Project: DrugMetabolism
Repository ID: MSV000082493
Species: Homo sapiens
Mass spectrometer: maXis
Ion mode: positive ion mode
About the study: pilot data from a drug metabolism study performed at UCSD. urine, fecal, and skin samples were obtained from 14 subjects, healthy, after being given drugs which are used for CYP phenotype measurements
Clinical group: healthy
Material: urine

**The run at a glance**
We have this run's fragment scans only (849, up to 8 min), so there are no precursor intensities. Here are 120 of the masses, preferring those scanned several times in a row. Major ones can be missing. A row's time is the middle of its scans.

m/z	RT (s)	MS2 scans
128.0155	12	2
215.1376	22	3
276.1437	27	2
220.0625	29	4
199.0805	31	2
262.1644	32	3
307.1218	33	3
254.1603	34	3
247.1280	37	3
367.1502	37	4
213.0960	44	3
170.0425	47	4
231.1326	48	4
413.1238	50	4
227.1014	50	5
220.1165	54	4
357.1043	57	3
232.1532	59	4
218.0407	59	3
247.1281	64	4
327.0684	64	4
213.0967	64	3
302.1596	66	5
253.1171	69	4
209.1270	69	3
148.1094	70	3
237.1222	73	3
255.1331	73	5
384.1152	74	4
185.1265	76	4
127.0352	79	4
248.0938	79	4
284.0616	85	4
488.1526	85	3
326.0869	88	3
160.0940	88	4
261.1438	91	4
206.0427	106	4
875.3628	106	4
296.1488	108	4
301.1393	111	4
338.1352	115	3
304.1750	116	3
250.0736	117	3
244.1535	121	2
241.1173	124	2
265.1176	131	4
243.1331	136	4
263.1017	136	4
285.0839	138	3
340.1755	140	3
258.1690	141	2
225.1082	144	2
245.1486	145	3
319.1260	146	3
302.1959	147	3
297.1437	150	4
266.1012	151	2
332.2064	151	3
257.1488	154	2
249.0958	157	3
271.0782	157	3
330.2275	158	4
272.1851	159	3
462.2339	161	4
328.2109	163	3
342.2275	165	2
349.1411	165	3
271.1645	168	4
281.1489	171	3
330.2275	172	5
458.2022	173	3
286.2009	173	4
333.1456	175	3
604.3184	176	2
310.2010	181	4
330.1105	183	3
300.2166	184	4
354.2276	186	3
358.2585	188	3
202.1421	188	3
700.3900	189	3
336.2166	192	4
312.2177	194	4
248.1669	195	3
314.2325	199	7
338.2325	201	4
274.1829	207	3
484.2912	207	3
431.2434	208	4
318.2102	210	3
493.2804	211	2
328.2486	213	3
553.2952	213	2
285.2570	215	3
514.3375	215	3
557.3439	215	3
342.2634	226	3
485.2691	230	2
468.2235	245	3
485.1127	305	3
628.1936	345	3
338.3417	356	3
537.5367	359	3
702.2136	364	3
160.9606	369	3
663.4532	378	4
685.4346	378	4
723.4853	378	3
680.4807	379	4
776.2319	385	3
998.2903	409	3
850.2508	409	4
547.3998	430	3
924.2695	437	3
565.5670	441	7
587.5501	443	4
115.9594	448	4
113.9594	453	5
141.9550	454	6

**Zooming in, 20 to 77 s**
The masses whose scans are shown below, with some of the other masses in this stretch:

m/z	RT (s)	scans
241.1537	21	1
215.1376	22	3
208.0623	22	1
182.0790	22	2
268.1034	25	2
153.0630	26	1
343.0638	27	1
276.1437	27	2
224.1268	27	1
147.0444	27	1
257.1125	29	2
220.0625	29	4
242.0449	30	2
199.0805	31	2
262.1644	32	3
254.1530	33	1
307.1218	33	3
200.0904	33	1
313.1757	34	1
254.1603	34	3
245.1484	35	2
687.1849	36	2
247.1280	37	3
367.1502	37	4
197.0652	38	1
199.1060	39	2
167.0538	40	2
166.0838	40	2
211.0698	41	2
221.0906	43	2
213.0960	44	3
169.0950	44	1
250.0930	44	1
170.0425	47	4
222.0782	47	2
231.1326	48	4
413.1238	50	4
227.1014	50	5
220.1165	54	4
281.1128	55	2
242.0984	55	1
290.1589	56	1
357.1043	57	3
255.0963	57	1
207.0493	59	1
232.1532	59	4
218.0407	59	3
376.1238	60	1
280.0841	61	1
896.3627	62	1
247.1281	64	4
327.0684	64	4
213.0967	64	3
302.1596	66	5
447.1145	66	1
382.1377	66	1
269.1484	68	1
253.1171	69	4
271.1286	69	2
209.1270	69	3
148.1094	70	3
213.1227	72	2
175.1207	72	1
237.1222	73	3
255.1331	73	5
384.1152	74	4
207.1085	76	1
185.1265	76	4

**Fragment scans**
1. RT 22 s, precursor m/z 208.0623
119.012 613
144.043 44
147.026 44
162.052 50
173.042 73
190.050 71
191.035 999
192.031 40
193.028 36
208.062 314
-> Ion formula C7H14NO4S+; adduct and structure open. Likely class: Carboxylic acids and derivatives.
Peaks:
191.035 C7H11O4S+
192.031 C6H10NO4S+
208.062 C7H14NO4S+ (precursor)

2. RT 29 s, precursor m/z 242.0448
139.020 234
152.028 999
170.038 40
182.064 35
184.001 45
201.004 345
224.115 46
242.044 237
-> C8H13NNaO4S+; most likely C8H13NO4S as [M+Na]+. No structure assigned. Likely class: Carboxylic acids and derivatives. This ion alone may not settle the call.
Peaks:
139.020 C7H7OS+
184.001 C5H7NNaO3S+
242.044 C8H13NNaO4S+ (precursor)

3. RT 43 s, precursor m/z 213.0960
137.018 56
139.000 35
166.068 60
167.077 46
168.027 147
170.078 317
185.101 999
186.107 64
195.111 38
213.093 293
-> Ion formula probably C8H13N4O3+. A better scan would help confirm this.
Peaks:
185.101 C7H13N4O2+

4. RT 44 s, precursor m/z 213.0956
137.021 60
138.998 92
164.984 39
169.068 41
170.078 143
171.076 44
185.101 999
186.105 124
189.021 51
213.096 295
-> Ion formula probably C8H13N4O3+. A better scan would help confirm this.
Peaks:
171.076 C7H11N2O3+
185.101 C7H13N4O2+
213.096 C8H13N4O3+ (precursor)

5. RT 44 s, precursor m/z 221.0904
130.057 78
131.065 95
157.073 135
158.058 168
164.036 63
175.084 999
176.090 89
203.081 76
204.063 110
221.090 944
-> Tentatively Oxindolylalanine, NC(CC1C(=O)Nc2ccccc21)C(=O)O (C11H12N2O3, [M+H]+).
Peaks:
158.058 C10H8NO+
175.084 C10H11N2O+
203.081 C11H11N2O2+
204.063 C11H10NO3+
221.090 C11H13N2O3+ (precursor)
Structure candidates for C11H12N2O3 [M+H]+, most likely first:
0.60 Oxindolylalanine, NC(CC1C(=O)Nc2ccccc21)C(=O)O
0.04 O=C(O)C1CC2c3ccccc3NOC2N1
0.04 2-(3-amino-2-oxo-3,4-dihydro-1H-quinolin-4-yl)acetic acid, NC1C(=O)Nc2ccccc2C1CC(=O)O
0.03 O=C(O)C1CC2(O)c3ccccc3NC2N1
0.29 other

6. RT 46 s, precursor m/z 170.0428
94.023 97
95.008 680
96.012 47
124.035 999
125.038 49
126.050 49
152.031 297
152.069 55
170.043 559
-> Ion formula probably C7H8NO4+. A better scan would help confirm this.

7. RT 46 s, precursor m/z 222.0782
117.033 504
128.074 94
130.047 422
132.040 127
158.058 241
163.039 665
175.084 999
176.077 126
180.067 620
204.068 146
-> Tentatively N-Acetyl-S- (3-hydroxypropyl)-cysteine, CC(=O)NC(CSCCCO)C(=O)O (C8H15NO4S, [M+H]+).
Peaks:
117.033 C8H5O+
180.067 C6H14NO3S+
204.068 C8H14NO3S+
Structure candidates for C8H15NO4S [M+H]+, most likely first:
0.56 N-Acetyl-S- (3-hydroxypropyl)-cysteine, CC(=O)NC(CSCCCO)C(=O)O
0.44 other

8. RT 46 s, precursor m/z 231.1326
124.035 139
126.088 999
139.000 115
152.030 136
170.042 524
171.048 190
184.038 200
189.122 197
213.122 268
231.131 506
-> Ion formula probably C10H19N2O4+. A better scan would help confirm this. Some main peaks are unassigned, so the spectrum may be mixed.

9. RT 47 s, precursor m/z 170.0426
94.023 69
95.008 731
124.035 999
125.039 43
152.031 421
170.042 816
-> Precursor loses H2O to 152.031, CH2O2 to 124.035.

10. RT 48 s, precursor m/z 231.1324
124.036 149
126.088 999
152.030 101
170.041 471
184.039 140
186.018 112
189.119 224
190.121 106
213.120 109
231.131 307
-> Ion formula probably C10H19N2O4+. A better scan would help confirm this. Some main peaks are unassigned, so the spectrum may be mixed.

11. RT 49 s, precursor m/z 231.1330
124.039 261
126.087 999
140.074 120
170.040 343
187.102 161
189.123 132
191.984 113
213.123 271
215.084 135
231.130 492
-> Ion formula probably C10H19N2O4+. A better scan would help confirm this. Some main peaks are unassigned, so the spectrum may be mixed.

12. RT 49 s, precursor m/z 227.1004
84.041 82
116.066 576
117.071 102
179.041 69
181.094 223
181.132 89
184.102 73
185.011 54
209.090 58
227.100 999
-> Ion formula C10H15N2O4+; adduct and structure open. A better scan would help confirm this.

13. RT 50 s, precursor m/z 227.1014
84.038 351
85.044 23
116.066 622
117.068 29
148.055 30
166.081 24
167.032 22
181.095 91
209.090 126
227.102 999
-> Ion formula C10H15N2O4+; adduct and structure open.

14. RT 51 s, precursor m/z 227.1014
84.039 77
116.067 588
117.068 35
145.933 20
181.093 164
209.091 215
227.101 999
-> Ion formula C10H15N2O4+; adduct and structure open. A better scan would help confirm this.

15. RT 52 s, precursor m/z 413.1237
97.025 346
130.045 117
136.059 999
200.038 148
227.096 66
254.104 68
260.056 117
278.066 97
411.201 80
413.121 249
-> C15H21N6O6S+; most likely C15H20N6O6S as [M+H]+. No structure assigned. Likely class: 5'-deoxyribonucleosides. A better scan would help confirm this.
Peaks:
136.059 C4H10NO4+
200.038 C8H10NO3S+
413.121 C15H21N6O6S+ (precursor)
Structure candidates for C15H20N6O6S [M+H]+, most likely first:
0.19 CC(=O)NC(CSCC1OC(n2cnc3c(N)ncnc32)C(O)C1O)C(=O)O (in silico)
0.81 other

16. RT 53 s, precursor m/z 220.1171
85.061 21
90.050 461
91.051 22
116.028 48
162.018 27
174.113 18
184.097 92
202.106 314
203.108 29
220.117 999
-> Ion formula C9H18NO5+; adduct and structure open. A better scan would help confirm this.

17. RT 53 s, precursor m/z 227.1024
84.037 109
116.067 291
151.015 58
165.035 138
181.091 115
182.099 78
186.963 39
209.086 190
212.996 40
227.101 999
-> Ion formula C10H15N2O4+; adduct and structure open. A better scan would help confirm this.

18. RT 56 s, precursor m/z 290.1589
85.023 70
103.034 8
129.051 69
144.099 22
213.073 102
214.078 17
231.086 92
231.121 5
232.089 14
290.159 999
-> Ion formula C13H24NO6+; adduct and structure open.
Peaks:
213.073 C10H13O5+
231.086 C10H15O6+
231.121 C11H19O5+
290.159 C13H24NO6+ (precursor)

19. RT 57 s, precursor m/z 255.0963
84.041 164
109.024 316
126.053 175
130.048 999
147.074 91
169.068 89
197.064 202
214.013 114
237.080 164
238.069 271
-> Ion formula C11H15N2O5+; adduct and structure open. Likely class: Carboxylic acids and derivatives.
Peaks:
130.048 C5H8NO3+
147.074 C5H11N2O3+
238.069 C11H12NO5+

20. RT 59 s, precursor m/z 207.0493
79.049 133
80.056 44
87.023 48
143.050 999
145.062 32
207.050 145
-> Tentative formulas, best first: C11H11O2S+, score 0.14.

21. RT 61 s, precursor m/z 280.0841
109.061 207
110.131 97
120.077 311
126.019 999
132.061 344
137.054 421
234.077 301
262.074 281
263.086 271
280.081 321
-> Ion formula probably C10H18NO6S+.
Peaks:
126.019 C5H4NO3+
234.077 C9H16NO4S+
262.074 C10H16NO5S+
280.081 C10H18NO6S+ (precursor)

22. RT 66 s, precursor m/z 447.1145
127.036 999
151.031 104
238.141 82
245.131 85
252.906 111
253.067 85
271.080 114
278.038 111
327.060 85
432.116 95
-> Tentative formulas, best first: C17H24N2O10P+, score 0.12. Precursor loses C6H8O6 to 271.080.

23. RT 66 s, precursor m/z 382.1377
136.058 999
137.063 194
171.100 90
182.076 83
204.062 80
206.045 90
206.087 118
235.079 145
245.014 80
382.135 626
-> Tentative formulas, best first: C13H25N3O8P+, score 0.09.

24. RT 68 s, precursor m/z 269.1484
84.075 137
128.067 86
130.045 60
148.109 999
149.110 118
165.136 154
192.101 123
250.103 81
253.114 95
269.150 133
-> Tentative formulas, best first: C13H21N2O4+, score 0.08.

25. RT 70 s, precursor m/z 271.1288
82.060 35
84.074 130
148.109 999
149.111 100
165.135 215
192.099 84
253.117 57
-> Tentative formulas, best first: C12H19N2O5+, score 0.53. The first would be C12H18N2O5 as [M+H]+.

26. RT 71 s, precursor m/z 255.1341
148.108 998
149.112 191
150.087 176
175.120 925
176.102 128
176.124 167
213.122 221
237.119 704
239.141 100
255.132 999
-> Tentatively pyrraline, NC(CCCCn1c(C=O)ccc1CO)C(=O)O (C12H18N2O4, [M+H]+). Likely class: Carboxylic acids and derivatives.
Peaks:
213.122 C10H17N2O3+
255.132 C12H19N2O4+ (precursor)
Structure candidates for C12H18N2O4 [M+H]+, most likely first:
0.63 pyrraline, NC(CCCCn1c(C=O)ccc1CO)C(=O)O
0.03 NCCCCC(C(=O)O)n1c(C=O)ccc1CO (in silico)
0.34 other

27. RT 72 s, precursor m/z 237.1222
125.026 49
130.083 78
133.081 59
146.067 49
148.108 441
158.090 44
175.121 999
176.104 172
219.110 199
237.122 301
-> Elutes with scan 26, and the two masses fit one molecule, C12H18N2O4, as [M+H]+ there and [M+H-H2O]+ here. So this ion is probably C12H17N2O3+.
Peaks:
175.121 C11H15N2+
219.110 C12H15N2O2+
237.122 C12H17N2O3+ (precursor)

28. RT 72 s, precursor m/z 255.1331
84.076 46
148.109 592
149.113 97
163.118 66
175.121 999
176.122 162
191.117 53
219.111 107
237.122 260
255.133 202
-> Tentatively pyrraline, NC(CCCCn1c(C=O)ccc1CO)C(=O)O (C12H18N2O4, [M+H]+). Likely class: Carboxylic acids and derivatives.
Peaks:
175.121 C11H15N2+
191.117 C11H15N2O+
219.111 C12H15N2O2+
237.122 C12H17N2O3+
255.133 C12H19N2O4+ (precursor)
Structure candidates for C12H18N2O4 [M+H]+, most likely first:
0.66 pyrraline, NC(CCCCn1c(C=O)ccc1CO)C(=O)O
0.03 NCCCCC(C(=O)O)n1c(C=O)ccc1CO (in silico)
0.31 other

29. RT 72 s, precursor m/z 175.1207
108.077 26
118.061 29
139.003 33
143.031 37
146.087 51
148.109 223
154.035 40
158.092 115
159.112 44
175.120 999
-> Tentative formulas, best first: C6H15N4O2+, score 0.59. The first would be C6H14N4O2 as [M+H]+. Under C6H15N4O2+: peaks explained: 158.092 C6H12N3O2+, 148.109 C5H14N3O2+, 118.061 C3H8N3O2+. Precursor loses HCN to 148.109.

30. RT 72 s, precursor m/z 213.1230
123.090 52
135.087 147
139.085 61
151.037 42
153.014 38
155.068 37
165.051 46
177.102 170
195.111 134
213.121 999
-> Ion formula probably C10H17N2O3+.
Peaks:
123.090 C7H11N2+
139.085 C7H11N2O+
155.068 C8H11O3+
177.102 C10H13N2O+
195.111 C10H15N2O2+
213.121 C10H17N2O3+ (precursor)

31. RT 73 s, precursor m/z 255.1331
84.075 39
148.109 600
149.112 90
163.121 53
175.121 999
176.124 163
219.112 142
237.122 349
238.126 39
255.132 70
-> Tentatively pyrraline, NC(CCCCn1c(C=O)ccc1CO)C(=O)O (C12H18N2O4, [M+H]+). Likely class: Carboxylic acids and derivatives.
Peaks:
163.121 C10H15N2+
175.121 C11H15N2+
219.112 C12H15N2O2+
237.122 C12H17N2O3+
255.132 C12H19N2O4+ (precursor)
Structure candidates for C12H18N2O4 [M+H]+, most likely first:
0.66 pyrraline, NC(CCCCn1c(C=O)ccc1CO)C(=O)O
0.03 NCCCCC(C(=O)O)n1c(C=O)ccc1CO (in silico)
0.31 other

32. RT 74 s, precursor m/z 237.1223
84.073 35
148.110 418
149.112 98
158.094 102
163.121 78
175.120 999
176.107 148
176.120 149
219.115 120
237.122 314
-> Appears at about the same time as scan 26, and the two masses fit one molecule, C12H18N2O4, as [M+H]+ there and [M+H-H2O]+ here. The ion is then C12H17N2O3+.

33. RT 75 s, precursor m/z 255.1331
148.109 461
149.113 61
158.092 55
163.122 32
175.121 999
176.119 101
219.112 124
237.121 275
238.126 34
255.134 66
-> Tentatively pyrraline, NC(CCCCn1c(C=O)ccc1CO)C(=O)O (C12H18N2O4, [M+H]+). Likely class: Carboxylic acids and derivatives.
Peaks:
175.121 C11H15N2+
219.112 C12H15N2O2+
237.121 C12H17N2O3+
255.134 C12H19N2O4+ (precursor)
Structure candidates for C12H18N2O4 [M+H]+, most likely first:
0.66 pyrraline, NC(CCCCn1c(C=O)ccc1CO)C(=O)O
0.03 NCCCCC(C(=O)O)n1c(C=O)ccc1CO (in silico)
0.31 other

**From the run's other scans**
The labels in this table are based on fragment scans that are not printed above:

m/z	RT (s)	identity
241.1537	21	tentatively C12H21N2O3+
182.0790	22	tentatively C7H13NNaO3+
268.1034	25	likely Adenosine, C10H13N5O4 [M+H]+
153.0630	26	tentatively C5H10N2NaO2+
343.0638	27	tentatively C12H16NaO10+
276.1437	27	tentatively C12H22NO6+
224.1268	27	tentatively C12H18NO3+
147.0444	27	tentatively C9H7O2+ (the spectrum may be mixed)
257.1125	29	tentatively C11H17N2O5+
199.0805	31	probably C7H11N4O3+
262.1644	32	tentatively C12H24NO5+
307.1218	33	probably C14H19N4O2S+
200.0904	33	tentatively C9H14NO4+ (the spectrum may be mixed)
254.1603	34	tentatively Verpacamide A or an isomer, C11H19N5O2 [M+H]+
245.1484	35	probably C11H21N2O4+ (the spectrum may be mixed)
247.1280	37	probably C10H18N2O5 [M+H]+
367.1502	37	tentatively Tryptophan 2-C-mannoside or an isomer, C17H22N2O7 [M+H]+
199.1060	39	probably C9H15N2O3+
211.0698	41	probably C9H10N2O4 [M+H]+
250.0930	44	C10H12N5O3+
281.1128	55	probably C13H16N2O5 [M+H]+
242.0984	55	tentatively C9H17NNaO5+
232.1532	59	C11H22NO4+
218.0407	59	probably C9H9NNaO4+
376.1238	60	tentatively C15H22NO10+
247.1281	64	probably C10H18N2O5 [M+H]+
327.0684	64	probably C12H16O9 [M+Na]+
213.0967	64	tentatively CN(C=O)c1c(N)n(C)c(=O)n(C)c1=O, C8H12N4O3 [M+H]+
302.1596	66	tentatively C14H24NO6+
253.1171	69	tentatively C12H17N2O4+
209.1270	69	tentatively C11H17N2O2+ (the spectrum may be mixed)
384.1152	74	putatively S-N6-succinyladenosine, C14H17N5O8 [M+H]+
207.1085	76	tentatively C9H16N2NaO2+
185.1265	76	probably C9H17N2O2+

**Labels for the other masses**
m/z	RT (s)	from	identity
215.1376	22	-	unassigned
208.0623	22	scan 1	C7H14NO4S+
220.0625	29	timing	probably [M+H]+ of the molecule that gives 242.0449 (C8H13NO4S)
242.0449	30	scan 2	probably C8H13NO4S [M+Na]+
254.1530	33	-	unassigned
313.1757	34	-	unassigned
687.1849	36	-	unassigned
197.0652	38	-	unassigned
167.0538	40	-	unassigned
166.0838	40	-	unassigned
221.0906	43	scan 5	tentatively Oxindolylalanine, C11H12N2O3 [M+H]+
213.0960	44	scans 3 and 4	tentatively C8H13N4O3+
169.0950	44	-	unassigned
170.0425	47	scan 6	tentatively C7H8NO4+
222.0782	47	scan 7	tentatively N-Acetyl-S- (3-hydroxypropyl)-cysteine, C8H15NO4S [M+H]+
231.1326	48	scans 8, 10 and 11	tentatively C10H19N2O4+ (the spectrum may be mixed)
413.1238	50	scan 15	probably C15H20N6O6S [M+H]+
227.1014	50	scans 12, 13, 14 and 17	probably C10H15N2O4+
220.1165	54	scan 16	probably C9H18NO5+
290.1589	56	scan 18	C13H24NO6+
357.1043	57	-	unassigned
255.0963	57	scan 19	C11H15N2O5+
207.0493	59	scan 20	unassigned
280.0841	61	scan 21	tentatively C10H18NO6S+
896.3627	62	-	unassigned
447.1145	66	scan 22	unassigned
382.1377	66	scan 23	unassigned
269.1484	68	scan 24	unassigned
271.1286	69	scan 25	unassigned
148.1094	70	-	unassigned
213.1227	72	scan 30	tentatively C10H17N2O3+
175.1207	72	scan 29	unassigned
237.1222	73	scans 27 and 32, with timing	probably [M+H-H2O]+ of the molecule that gives 255.1331 (tentatively pyrraline)
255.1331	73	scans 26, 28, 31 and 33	tentatively pyrraline, C12H18N2O4 [M+H]+

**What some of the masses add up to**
- At 30 s, 2 masses probably come from one molecule, C8H13NO4S: 242.0449 [M+Na]+ and 220.0625 [M+H]+.
- At 73 s, 2 masses probably come from one molecule, tentatively pyrraline (C12H18N2O4): 255.1331 [M+H]+ and 237.1222 [M+H-H2O]+.